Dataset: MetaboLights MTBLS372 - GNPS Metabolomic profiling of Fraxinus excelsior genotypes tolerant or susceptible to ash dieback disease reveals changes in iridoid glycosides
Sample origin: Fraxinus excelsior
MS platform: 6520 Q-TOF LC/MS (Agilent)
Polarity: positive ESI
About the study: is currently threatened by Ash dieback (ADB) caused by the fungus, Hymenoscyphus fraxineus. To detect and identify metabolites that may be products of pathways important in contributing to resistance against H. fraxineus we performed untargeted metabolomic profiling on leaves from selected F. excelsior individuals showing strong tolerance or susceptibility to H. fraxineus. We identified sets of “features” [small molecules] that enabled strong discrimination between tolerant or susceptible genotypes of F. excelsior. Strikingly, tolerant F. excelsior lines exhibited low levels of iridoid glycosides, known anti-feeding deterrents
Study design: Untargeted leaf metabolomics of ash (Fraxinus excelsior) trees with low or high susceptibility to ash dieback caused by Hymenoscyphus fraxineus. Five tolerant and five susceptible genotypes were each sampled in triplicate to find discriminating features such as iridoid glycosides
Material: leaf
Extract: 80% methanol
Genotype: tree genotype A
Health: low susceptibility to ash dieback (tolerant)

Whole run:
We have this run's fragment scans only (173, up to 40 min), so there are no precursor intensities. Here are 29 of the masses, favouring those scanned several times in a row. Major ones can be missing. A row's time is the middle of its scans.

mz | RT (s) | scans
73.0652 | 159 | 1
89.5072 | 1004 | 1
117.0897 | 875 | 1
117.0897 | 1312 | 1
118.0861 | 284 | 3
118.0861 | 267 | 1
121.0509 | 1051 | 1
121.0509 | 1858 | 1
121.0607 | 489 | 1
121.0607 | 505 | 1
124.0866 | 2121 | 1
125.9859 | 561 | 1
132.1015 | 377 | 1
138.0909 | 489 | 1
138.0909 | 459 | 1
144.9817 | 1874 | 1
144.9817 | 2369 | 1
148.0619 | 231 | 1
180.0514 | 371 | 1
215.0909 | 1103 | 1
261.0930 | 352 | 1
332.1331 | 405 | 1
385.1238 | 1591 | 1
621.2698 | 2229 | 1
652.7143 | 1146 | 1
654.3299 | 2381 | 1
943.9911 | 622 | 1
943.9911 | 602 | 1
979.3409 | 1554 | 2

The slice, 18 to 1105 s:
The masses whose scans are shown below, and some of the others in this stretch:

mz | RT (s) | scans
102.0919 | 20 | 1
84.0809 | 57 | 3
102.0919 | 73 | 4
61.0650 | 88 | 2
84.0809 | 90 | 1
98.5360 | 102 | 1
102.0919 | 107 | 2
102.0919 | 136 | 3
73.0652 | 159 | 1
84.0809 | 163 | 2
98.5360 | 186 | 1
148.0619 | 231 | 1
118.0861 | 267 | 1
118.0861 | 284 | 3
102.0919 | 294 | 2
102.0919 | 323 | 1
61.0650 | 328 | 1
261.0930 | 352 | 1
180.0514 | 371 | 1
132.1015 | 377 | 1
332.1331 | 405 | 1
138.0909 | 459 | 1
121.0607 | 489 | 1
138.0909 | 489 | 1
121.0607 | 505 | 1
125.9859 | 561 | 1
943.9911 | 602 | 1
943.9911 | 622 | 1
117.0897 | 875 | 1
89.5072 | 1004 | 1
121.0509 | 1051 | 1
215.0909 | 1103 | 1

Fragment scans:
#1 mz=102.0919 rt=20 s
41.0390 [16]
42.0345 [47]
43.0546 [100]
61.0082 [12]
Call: Best ion formula, uncertain: C5H12NO+.
Peak formulas, by exact mass: m/z 43.0546 C3H7+ (C2H5NO lost) | m/z 42.0345 C2H4N+ (C3H8O lost) | m/z 41.0390 C3H5+ (C2H7NO lost)

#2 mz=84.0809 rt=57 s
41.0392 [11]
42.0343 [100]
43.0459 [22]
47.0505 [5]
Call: C5H10N+; most likely C5H9N as [M+H]+. No structure assigned.
Chance of each structure for C5H9N [M+H]+: Isovaleronitrile, CC(C)CC#N: 0.16 | other: 0.84
Peak formulas, by exact mass: m/z 42.0343 C2H4N+ (C3H6 lost) | m/z 41.0392 C3H5+ (C2H5N lost)

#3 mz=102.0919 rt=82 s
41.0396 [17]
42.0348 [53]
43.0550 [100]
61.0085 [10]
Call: Best ion formula, uncertain: C5H12NO+.
Peak formulas, by exact mass: m/z 43.0550 C3H7+ (C2H5NO lost) | m/z 42.0348 C2H4N+ (C3H8O lost) | m/z 41.0396 C3H5+ (C2H7NO lost)

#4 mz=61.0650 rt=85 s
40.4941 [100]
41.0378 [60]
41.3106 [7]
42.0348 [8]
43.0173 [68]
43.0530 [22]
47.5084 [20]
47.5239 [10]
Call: Best ion formula, uncertain: C3H9O+. Much of the strong signal is not assigned to this ion.

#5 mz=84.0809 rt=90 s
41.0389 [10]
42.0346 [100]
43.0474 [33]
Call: C5H10N+; most likely C5H9N as [M+H]+. No structure assigned. Class: Organonitrogen compounds.
Chance of each structure for C5H9N [M+H]+: Isovaleronitrile, CC(C)CC#N: 0.15 | other: 0.85
Peak formulas, by exact mass: m/z 42.0346 C2H4N+ (C3H6 lost) | m/z 41.0389 C3H5+ (C2H5N lost)

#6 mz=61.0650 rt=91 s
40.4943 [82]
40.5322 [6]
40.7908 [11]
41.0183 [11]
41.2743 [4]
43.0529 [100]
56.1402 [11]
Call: Best ion formula, uncertain: C3H9O+. A better scan would help confirm this. Much of the strong signal is not assigned to this ion.

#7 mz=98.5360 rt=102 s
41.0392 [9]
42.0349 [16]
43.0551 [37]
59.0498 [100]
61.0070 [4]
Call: No annotation.

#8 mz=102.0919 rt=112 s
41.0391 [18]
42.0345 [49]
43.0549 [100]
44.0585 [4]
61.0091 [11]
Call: Best ion formula, uncertain: C5H12NO+.
Peak formulas, by exact mass: m/z 43.0549 C3H7+ (C2H5NO lost) | m/z 42.0345 C2H4N+ (C3H8O lost) | m/z 41.0391 C3H5+ (C2H7NO lost)

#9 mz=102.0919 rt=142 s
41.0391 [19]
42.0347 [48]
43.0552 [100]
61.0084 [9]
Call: Best ion formula, uncertain: C5H12NO+.
Peak formulas, by exact mass: m/z 43.0552 C3H7+ (C2H5NO lost) | m/z 42.0347 C2H4N+ (C3H8O lost) | m/z 41.0391 C3H5+ (C2H7NO lost)

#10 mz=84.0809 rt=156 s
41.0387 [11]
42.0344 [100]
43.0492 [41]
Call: C5H10N+; most likely C5H9N as [M+H]+. No structure assigned. Class: Organonitrogen compounds.
Chance of each structure for C5H9N [M+H]+: Isovaleronitrile, CC(C)CC#N: 0.15 | other: 0.85
Peak formulas, by exact mass: m/z 42.0344 C2H4N+ (C3H6 lost) | m/z 41.0387 C3H5+ (C2H5N lost)

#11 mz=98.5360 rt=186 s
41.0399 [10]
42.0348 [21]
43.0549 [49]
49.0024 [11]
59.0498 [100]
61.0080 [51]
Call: Unassigned.

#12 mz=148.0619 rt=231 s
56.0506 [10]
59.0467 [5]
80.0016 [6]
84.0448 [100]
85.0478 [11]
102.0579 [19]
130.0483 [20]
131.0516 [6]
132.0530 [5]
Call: Losses from the precursor: CH2O2 + H2O to 84.0448. By mass alone: 84.0448 C4H6NO+. Possible markers: 84.0448 (glutamate or glutamine fragment).

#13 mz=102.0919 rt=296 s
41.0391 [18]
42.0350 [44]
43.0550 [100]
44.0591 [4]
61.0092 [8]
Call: Best ion formula, uncertain: C5H12NO+.
Peak formulas, by exact mass: m/z 43.0550 C3H7+ (C2H5NO lost) | m/z 41.0391 C3H5+ (C2H7NO lost)

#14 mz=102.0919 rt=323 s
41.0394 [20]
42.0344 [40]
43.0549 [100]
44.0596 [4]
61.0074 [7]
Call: Best ion formula, uncertain: C5H12NO+.
Peak formulas, by exact mass: m/z 43.0549 C3H7+ (C2H5NO lost) | m/z 42.0344 C2H4N+ (C3H8O lost) | m/z 41.0394 C3H5+ (C2H7NO lost)

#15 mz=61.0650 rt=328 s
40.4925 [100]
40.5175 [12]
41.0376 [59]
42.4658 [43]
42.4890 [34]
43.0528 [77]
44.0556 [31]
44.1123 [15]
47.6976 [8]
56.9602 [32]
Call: Best ion formula, uncertain: C3H9O+. A better scan would help confirm this.

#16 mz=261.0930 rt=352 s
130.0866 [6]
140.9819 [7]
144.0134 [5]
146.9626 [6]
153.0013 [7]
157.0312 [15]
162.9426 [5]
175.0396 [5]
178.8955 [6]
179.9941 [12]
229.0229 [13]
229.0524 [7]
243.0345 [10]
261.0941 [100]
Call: Not annotated.

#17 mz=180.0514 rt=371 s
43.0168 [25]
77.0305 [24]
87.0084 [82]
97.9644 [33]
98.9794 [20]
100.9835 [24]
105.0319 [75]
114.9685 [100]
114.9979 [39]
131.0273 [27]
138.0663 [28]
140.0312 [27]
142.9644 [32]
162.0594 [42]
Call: By mass alone: 87.0084 C3H3O3+, 43.0168 C2H3O+.

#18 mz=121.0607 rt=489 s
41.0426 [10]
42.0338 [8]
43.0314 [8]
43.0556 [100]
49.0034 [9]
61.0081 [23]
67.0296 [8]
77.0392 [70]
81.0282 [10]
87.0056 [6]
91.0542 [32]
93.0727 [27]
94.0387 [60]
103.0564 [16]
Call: By mass alone: 42.0338 C2H4N+.

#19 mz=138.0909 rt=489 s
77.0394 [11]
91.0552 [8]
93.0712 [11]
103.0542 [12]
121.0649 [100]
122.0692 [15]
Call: Best ion formula, uncertain: C8H12NO+. A better scan would help confirm this.
Peak formulas, by exact mass: m/z 121.0649 C8H9O+ (NH3 lost) | m/z 103.0542 C8H7+ (H2O + NH3 lost) | m/z 77.0394 C6H5+ (C2H7NO lost)

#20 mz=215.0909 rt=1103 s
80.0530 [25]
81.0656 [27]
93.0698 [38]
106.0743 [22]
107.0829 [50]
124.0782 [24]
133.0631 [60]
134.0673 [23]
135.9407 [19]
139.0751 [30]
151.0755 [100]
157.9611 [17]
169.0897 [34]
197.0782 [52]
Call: The ion is C10H15O5+.

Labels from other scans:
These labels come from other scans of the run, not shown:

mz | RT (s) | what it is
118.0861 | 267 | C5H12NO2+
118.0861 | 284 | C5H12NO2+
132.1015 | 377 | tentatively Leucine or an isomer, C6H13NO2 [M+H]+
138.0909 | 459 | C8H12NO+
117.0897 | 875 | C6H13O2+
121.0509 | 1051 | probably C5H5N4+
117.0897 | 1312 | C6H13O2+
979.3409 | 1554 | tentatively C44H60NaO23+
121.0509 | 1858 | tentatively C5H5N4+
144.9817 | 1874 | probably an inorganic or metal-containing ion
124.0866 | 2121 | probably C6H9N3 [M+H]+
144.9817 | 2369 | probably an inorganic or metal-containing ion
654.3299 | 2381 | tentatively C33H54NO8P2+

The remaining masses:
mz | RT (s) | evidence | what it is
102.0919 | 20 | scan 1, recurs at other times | tentatively C5H12NO+ (perhaps background, or a peak's tail)
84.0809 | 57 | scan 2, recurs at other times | probably C5H9N [M+H]+ (perhaps background, or a peak's tail)
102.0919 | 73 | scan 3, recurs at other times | tentatively C5H12NO+ (perhaps background, or a peak's tail)
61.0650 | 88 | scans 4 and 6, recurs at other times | tentatively C3H9O+ (the spectrum may be mixed) (perhaps background, or a peak's tail)
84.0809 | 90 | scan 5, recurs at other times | probably C5H9N [M+H]+ (perhaps background, or a peak's tail)
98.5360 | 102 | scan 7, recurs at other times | unlabelled (perhaps background, or a peak's tail)
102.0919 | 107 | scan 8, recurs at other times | tentatively C5H12NO+ (perhaps background, or a peak's tail)
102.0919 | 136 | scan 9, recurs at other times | tentatively C5H12NO+ (perhaps background, or a peak's tail)
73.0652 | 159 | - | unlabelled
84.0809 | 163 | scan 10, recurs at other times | probably C5H9N [M+H]+ (perhaps background, or a peak's tail)
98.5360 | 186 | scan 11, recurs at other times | unlabelled (perhaps background, or a peak's tail)
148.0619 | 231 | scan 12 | unlabelled
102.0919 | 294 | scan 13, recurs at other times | tentatively C5H12NO+ (perhaps background, or a peak's tail)
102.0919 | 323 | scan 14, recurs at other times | tentatively C5H12NO+ (perhaps background, or a peak's tail)
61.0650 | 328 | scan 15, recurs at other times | tentatively C3H9O+ (perhaps background, or a peak's tail)
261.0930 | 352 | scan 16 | unlabelled
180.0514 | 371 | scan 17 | unlabelled
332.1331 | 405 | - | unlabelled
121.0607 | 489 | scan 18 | unlabelled
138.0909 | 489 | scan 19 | tentatively C8H12NO+
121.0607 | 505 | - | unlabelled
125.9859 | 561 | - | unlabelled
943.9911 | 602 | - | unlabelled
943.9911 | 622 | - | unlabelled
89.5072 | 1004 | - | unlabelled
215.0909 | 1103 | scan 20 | probably C10H15O5+
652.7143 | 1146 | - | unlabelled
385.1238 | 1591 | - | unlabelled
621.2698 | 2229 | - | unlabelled